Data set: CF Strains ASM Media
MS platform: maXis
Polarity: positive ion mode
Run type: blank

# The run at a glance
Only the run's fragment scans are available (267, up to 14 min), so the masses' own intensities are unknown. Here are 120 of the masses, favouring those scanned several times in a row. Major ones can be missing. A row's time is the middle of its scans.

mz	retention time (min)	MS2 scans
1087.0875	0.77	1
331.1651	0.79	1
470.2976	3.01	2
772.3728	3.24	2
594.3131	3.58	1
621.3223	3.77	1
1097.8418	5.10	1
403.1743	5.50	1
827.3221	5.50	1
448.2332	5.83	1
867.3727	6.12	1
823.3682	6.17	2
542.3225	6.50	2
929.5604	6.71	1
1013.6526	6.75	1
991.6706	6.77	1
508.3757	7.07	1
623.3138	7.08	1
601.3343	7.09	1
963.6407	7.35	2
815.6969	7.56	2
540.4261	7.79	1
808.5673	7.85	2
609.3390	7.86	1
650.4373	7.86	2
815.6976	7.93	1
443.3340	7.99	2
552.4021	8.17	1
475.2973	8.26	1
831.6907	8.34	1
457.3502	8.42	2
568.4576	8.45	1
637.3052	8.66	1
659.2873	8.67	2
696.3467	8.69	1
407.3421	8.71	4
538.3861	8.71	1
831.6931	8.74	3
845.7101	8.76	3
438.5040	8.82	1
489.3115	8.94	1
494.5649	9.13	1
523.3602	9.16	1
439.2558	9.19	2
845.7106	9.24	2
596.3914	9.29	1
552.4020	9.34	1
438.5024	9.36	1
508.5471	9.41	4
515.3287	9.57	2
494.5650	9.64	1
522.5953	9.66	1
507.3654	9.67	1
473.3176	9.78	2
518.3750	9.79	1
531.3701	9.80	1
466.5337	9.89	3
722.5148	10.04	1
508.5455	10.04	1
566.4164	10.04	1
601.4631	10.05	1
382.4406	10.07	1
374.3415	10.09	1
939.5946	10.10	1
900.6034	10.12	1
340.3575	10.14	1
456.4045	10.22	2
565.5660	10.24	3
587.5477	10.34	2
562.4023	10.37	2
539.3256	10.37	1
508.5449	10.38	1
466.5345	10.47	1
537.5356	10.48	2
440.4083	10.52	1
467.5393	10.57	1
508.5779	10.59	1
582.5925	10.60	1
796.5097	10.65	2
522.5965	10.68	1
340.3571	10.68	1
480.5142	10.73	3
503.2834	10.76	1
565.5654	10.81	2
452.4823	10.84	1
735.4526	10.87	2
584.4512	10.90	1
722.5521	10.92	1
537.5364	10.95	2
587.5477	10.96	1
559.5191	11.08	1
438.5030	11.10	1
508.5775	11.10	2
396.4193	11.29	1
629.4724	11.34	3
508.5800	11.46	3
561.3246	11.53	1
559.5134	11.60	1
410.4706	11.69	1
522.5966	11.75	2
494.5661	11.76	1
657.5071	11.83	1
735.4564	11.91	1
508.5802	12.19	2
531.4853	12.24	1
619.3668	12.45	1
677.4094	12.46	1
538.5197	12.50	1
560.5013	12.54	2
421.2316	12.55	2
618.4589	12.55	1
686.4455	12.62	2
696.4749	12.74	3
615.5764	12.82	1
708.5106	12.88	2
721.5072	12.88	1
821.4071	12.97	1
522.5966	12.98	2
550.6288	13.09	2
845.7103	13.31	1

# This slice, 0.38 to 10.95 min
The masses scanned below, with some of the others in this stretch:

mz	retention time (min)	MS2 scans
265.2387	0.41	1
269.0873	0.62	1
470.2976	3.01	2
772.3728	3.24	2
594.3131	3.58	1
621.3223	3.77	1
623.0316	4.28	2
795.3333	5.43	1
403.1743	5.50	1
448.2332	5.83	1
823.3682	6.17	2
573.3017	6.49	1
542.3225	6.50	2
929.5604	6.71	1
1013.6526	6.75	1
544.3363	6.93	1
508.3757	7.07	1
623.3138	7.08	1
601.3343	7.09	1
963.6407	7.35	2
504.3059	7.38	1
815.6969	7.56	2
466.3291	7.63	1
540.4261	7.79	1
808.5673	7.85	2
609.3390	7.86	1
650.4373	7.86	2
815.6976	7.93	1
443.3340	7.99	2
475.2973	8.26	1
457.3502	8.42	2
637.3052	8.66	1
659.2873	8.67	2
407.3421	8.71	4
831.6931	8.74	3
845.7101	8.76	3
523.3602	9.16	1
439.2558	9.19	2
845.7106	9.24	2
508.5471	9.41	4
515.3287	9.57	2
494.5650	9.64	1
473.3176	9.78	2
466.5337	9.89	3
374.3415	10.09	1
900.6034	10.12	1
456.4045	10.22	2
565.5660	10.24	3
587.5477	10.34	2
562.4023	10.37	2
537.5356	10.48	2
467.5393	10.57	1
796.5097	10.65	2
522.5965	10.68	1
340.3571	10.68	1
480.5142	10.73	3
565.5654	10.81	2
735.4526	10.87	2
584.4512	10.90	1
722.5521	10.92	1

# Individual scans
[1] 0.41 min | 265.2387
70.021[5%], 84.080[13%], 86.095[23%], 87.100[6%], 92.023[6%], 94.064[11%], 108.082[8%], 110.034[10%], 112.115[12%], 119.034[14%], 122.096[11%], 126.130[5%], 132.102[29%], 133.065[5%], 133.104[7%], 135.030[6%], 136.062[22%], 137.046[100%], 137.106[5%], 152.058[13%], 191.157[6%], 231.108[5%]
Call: Low-mass fragments fit 108.082 C7H10N+, 86.095 C5H12N+, 84.080 C5H10N+. Possible markers: 86.095 (leucine or isoleucine immonium). No formula scored well. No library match.

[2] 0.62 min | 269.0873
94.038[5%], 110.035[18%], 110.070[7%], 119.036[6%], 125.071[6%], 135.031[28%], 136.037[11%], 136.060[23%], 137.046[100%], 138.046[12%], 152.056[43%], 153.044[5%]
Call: Likely Inosine, O=c1nc[nH]c2c1ncn2C1OC(CO)C(O)C1O (C10H12N4O5, [M+H]+). Confidence 0.83. Likely class: Purine nucleosides.
Candidates for C10H12N4O5 [M+H]+, with the chance of each: Inosine, O=c1nc[nH]c2c1ncn2C1OC(CO)C(O)C1O, p=0.83; something else, p=0.17
Peak assignments: 152.056 = C4H10NO5+; 137.046 = C5H5N4O+ from *n1cnc2c(=O)nc[nH]c21; 136.060 = C4H10NO4+; 135.031 = C5H3N4O+ from *n1cnc2c(=O)nc[nH]c21; 125.071 = C6H9N2O+; 119.036 = C5H3N4+; 110.070 = C5H8N3+; 110.035 = C4H4N3O+

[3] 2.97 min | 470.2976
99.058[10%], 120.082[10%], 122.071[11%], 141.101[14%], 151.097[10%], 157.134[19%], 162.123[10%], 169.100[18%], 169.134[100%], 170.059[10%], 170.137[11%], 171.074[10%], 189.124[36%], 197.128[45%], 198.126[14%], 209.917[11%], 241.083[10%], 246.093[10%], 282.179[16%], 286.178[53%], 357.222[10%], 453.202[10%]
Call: Ion formula probably C22H40N5O6+. Confidence 0.58.
Candidates for C22H39N5O6 [M+H]+, with the chance of each: CC(C)CC(=O)NC(CCN)C(=O)N1CCCC1C(=O)NC(C(=O)NC(C)C(=O)O)C(C)C (in silico), p=0.11; something else, p=0.89
Peak assignments: 246.093 = C17H12NO+; 241.083 = C10H13N2O5+; 198.126 = C14H16N+; 197.128 = C10H17N2O2+; 189.124 = C8H17N2O3+; 169.134 = C9H17N2O+; 169.100 = C13H13+; 162.123 = C6H16N3O2+; 157.134 = C8H17N2O+; 141.101 = C7H13N2O+; 122.071 = C6H8N3+

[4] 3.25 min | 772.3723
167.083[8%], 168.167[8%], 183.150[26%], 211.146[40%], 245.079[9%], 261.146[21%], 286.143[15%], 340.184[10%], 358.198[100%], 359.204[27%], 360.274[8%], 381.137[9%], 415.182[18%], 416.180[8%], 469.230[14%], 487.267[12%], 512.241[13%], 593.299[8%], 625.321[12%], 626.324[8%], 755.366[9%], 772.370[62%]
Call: Ion C33H54N7O14+, likely [M+H]+ of C33H53N7O14; structure open. A better scan would help confirm this. Confidence 0.85.
Peak assignments: 772.370 = C33H54N7O14+ (precursor); 512.241 = C15H38N5O14+; 211.146 = C11H19N2O2+; 183.150 = C10H19N2O+

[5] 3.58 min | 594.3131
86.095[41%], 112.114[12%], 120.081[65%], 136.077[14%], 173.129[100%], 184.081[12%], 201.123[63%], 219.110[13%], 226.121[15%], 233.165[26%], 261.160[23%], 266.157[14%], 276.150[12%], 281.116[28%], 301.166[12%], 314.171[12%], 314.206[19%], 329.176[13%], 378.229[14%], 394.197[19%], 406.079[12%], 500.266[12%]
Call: Ion formula probably C28H44N5O9+. Confidence 0.60.
Candidates for C28H43N5O9 [M+H]+, with the chance of each: CC(C)CC(NC(=O)C(NC(=O)C(N)CCC(=O)O)C(C)C)C(=O)NC(Cc1ccccc1)C(=O)NC(CO)C(=O)O, p=0.12; CCC(C)C(NC(=O)C(NC(=O)C(N)C(C)O)C(C)C)C(=O)NC(Cc1ccccc1)C(=O)NC(CC(=O)O)C(=O)O (in silico), p=0.05; CCC(C)C(NC(=O)C(CO)NC(=O)C(CC(=O)O)NC(=O)C(Cc1ccccc1)NC(=O)C(N)CC(C)C)C(=O)O (in silico), p=0.03; something else, p=0.80
Peak assignments: 394.197 = C19H28N3O6+; 378.229 = C21H32NO5+; 329.176 = C20H25O4+; 314.171 = C14H24N3O5+; 276.150 = C18H18N3+; 261.160 = C15H21N2O2+; 233.165 = C14H21N2O+; 201.123 = C9H17N2O3+; 184.081 = C5H14NO6+; 173.129 = C8H17N2O2+; 136.077 = C8H10NO+; 120.081 = C8H10N+

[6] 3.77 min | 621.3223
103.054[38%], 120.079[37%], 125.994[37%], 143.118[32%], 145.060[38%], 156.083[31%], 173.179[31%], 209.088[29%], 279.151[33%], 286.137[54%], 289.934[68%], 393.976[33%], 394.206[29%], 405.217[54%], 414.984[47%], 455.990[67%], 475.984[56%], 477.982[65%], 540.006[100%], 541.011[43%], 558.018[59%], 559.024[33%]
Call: Low-mass fragments fit 145.060 C5H9N2O3+. No formula scored well. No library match.

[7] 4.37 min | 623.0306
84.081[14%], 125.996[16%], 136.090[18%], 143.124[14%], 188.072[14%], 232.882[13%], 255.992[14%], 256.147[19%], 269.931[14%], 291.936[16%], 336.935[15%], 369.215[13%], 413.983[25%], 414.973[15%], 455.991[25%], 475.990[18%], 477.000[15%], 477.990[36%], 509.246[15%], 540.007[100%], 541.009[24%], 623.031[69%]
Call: Low-mass fragments fit 84.081 C5H10N+. No formula scored well. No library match.

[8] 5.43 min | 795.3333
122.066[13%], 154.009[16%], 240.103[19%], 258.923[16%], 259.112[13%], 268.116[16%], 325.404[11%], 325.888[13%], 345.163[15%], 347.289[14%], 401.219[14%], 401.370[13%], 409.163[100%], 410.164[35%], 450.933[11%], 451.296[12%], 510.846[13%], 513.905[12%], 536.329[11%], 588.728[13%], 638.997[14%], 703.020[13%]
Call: Ion formula probably C44H52NaO12+. Another ion of the same compound would help confirm this. Confidence 0.57.
Peak assignments: 451.296 = C31H40NaO+; 401.219 = C20H33O8+; 347.289 = C21H40NaO2+; 259.112 = C19H15O+

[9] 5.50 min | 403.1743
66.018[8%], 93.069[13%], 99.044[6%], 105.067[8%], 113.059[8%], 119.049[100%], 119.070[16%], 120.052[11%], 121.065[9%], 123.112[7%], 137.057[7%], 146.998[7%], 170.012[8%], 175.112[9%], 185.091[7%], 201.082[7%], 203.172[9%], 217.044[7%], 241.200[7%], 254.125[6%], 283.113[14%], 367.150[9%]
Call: Ion formula probably C22H27O7+. Confidence 0.77.
Peak assignments: 283.113 = C21H15O+; 175.112 = C12H15O+; 121.065 = C8H9O+; 119.070 = C5H11O3+; 119.049 = C8H7O+; 113.059 = C6H9O2+; 99.044 = C5H7O2+; 93.069 = C7H9+

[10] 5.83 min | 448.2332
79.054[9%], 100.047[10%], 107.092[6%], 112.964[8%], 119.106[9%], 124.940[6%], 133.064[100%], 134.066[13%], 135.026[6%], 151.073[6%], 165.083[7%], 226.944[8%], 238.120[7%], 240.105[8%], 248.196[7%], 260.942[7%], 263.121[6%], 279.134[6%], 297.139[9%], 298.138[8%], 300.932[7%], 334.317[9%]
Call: Ion formula probably C24H34NO7+. Another ion of the same compound would help confirm this. Confidence 0.72.
Peak assignments: 133.064 = C9H9O+; 119.106 = C6H15O2+; 79.054 = C6H7+

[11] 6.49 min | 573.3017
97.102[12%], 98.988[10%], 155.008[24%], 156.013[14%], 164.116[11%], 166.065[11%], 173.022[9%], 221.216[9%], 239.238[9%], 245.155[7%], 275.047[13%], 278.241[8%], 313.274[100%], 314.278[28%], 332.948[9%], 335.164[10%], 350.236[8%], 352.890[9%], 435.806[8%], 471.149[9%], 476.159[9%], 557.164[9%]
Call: Tentatively the lipid LPI 16:0 (C25H49O12P, [M+H]+). A better scan would help confirm this. Confidence 0.69.
Peak assignments: 335.164 = C15H28O6P+; 313.274 = C19H37O3+; 245.155 = C16H21O2+; 239.238 = C16H31O+; 173.022 = C3H10O6P+; 97.102 = C7H13+

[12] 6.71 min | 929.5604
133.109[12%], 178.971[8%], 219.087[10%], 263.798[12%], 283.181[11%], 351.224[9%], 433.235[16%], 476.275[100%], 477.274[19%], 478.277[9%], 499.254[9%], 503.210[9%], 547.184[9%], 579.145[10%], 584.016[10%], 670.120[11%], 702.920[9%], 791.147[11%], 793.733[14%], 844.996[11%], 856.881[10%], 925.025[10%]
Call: Probably LPE 16:0, C21H44NO7P, as [2M+Na]+. Another ion of the same compound would help confirm this. Confidence 0.74.

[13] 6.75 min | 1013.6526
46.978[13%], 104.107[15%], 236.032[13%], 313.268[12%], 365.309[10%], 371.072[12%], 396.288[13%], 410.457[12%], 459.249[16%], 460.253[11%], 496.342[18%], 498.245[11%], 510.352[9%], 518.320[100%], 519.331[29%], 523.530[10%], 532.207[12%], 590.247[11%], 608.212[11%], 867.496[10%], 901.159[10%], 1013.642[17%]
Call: Tentatively the lipid LPC 16:0 (C24H50NO7P, [2M+Na]+). Another ion of the same compound would help confirm this. Confidence 0.67.
Peak assignments: 104.107 = C5H14NO+

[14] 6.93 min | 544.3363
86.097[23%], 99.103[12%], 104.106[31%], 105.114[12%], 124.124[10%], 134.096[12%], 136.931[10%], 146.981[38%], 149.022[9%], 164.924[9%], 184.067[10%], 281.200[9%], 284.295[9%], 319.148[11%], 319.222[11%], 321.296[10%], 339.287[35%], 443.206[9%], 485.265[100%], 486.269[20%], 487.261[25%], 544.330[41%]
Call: Ion formula probably C26H52NNaO7P+. Confidence 0.58. Likely class: Glycerophospholipids.
Peak assignments: 485.265 = C23H43NaO7P+ (C3H9N lost); 319.222 = C18H32NaO3+; 284.295 = C18H38NO+; 146.981 = C2H5NaO4P+; 134.096 = C9H12N+; 104.106 = C5H14NO+; 86.097 = C5H12N+

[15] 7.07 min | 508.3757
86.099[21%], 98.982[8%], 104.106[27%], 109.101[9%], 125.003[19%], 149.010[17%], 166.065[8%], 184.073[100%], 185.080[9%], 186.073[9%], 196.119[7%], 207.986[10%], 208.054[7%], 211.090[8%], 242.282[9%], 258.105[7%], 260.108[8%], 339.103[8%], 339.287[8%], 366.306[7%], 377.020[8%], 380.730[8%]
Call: Ion C26H55NO6P+, likely [M+H]+ of C26H54NO6P; structure open. Confidence 0.75. Likely class: Glycerophospholipids.
Peak assignments: 339.287 = C21H39O3+; 184.073 = C5H15NO4P+; 109.101 = C8H13+

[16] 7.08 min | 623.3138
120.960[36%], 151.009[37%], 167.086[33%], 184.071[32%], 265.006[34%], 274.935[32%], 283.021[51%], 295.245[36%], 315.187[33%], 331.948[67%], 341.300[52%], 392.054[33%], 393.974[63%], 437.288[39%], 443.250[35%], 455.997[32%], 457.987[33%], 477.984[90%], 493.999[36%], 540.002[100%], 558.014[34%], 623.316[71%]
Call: Mass differences fit C6H12O6 to 443.250. No formula scored well. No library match.

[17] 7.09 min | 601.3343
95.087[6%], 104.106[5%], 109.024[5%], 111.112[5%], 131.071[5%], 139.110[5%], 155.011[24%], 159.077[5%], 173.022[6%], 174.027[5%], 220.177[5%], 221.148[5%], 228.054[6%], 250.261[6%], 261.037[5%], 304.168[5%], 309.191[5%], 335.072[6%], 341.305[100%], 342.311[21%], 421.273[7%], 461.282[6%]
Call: Probably LPI 18:0, C27H53O12P, as [M+H]+. Confidence 0.75.
Peak assignments: 421.273 = C21H42O6P+; 341.305 = C21H41O3+; 335.072 = C9H20O11P+; 309.191 = C14H29O7+; 261.037 = C6H14O9P+; 173.022 = C3H10O6P+; 155.011 = C3H8O5P+; 131.071 = C6H11O3+; 95.087 = C7H11+

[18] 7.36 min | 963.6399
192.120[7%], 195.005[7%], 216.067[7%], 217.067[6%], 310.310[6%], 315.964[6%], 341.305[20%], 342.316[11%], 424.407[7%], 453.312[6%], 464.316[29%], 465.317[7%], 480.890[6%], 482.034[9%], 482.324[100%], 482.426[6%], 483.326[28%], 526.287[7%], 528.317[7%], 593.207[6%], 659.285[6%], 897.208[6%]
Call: The ion is C46H97N2O14P2+. A better scan would help confirm this. Confidence 0.92.
Peak assignments: 342.316 = C24H40N+; 341.305 = C21H41O3+; 310.310 = C20H40NO+; 216.067 = C12H10NO3+

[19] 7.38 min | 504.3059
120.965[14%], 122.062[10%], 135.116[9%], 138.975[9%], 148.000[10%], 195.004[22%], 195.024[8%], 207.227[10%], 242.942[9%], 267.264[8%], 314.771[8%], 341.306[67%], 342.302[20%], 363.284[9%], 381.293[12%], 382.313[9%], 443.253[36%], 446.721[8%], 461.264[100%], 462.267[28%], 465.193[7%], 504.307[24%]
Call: Tentatively the lipid LPE 18:0 (C23H48NO7P, [M+Na]+). Confidence 0.60.
Peak assignments: 504.307 = C23H48NNaO7P+ (precursor); 461.264 = C21H43NaO7P+ (C2H5N lost); 443.253 = C21H41NaO6P+ (C2H7NO lost); 342.302 = C20H40NO3+; 341.306 = C21H41O3+; 135.116 = C10H15+

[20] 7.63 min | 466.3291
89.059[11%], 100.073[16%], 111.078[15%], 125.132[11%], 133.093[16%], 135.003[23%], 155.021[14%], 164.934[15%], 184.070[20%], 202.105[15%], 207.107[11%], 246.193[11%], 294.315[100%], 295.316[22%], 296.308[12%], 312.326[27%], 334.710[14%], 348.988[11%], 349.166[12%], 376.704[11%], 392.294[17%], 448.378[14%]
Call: Ion formula probably C23H49NO6P+. Some main peaks are unassigned, so the spectrum may be mixed.

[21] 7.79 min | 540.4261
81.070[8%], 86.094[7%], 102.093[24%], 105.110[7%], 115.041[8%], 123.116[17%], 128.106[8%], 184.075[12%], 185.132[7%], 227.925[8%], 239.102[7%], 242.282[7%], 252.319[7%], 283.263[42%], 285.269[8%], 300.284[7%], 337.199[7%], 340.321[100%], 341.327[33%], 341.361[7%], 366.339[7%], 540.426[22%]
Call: Ion formula probably C31H58NO6+. Confidence 0.63.
Peak assignments: 540.426 = C31H58NO6+ (precursor); 366.339 = C23H44NO2+; 340.321 = C21H42NO2+; 283.263 = C18H35O2+; 185.132 = C14H17+; 184.075 = C12H10NO+; 128.106 = C7H14NO+; 123.116 = C9H15+; 81.070 = C6H9+

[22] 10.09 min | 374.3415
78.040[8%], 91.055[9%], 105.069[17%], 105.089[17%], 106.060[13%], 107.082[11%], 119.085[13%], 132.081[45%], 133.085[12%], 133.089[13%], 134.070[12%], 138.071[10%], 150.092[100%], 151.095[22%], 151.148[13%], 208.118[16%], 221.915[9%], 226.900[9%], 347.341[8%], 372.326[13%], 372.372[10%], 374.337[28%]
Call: Ion formula probably C25H44NO+. Confidence 0.66.
Candidates for C25H43NO [M+H]+, with the chance of each: N-hexadecyl-3-phenylpropanamide, CCCCCCCCCCCCCCCCNC(=O)CCc1ccccc1, p=0.12; something else, p=0.88
Peak assignments: 151.148 = C11H19+; 150.092 = C9H12NO+; 132.081 = C9H10N+; 119.085 = C9H11+; 105.069 = C8H9+; 91.055 = C7H7+

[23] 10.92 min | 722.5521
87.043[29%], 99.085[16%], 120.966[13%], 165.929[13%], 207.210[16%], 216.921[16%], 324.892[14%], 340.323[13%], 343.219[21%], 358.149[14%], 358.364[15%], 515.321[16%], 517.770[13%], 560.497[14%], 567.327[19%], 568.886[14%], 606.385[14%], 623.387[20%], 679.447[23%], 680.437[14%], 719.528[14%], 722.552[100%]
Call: The ion is C40H77NNaO8+. Another ion of the same compound would help confirm this. Some main peaks are unassigned, so the spectrum may be mixed.

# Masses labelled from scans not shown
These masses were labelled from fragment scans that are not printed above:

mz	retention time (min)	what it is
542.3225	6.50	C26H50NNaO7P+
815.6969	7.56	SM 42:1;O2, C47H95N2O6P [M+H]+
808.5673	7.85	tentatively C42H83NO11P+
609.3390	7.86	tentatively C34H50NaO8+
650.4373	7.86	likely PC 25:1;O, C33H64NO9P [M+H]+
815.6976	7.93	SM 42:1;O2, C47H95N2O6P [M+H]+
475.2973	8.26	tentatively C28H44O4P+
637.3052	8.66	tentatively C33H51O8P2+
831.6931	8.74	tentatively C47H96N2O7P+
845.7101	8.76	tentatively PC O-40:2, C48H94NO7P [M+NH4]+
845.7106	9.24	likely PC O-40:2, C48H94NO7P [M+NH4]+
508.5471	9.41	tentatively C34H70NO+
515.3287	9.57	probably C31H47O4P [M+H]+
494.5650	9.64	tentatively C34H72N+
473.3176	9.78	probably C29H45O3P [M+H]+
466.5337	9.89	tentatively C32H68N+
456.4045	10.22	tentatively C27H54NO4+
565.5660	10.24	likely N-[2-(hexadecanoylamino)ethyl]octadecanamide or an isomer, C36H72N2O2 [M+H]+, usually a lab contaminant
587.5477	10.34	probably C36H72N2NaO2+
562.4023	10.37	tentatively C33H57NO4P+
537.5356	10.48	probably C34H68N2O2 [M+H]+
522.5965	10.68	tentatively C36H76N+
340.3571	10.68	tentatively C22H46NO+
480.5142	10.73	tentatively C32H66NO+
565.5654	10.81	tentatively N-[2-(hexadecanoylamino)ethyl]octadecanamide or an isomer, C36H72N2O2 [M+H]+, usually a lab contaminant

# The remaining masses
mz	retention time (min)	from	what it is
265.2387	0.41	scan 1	unlabelled
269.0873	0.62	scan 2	likely Inosine, C10H12N4O5 [M+H]+
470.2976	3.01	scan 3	tentatively C22H40N5O6+
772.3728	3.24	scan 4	probably C33H53N7O14 [M+H]+
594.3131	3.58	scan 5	tentatively C28H44N5O9+
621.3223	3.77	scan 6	unlabelled
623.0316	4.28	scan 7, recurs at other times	unlabelled (perhaps background, or a peak's tail)
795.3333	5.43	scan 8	tentatively C44H52NaO12+
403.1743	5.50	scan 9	tentatively C22H27O7+
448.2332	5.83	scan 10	tentatively C24H34NO7+
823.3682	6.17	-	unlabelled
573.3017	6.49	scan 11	tentatively LPI 16:0, C25H49O12P [M+H]+
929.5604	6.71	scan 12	likely LPE 16:0, C21H44NO7P [2M+Na]+
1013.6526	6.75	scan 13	tentatively LPC 16:0, C24H50NO7P [2M+Na]+
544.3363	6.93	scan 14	tentatively C26H52NNaO7P+
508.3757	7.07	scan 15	probably C26H54NO6P [M+H]+
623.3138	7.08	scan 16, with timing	probably [M+Na]+ of the molecule that gives 601.3343 (likely LPI 18:0)
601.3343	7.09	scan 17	likely LPI 18:0, C27H53O12P [M+H]+
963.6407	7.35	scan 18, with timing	probably [2M+H]+ of the molecule that gives 504.3059 (tentatively LPE 18:0)
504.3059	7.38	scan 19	tentatively LPE 18:0, C23H48NO7P [M+Na]+
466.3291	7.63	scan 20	tentatively C23H49NO6P+ (the spectrum may be mixed)
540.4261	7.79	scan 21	tentatively C31H58NO6+
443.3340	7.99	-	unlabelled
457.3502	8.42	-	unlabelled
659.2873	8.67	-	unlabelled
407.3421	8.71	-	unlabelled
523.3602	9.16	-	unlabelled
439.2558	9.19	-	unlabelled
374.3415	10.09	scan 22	tentatively C25H44NO+
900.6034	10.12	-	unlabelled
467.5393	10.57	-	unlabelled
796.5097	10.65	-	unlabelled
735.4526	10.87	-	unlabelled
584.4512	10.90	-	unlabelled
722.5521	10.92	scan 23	probably C40H77NNaO8+ (the spectrum may be mixed)

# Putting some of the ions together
- At 7.09 min, 2 masses probably come from one molecule, likely LPI 18:0 (C27H53O12P): 601.3343 [M+H]+ and 623.3138 [M+Na]+.
- At 7.38 min, 2 masses probably come from one molecule, tentatively LPE 18:0 (C23H48NO7P): 504.3059 [M+Na]+ and 963.6407 [2M+H]+.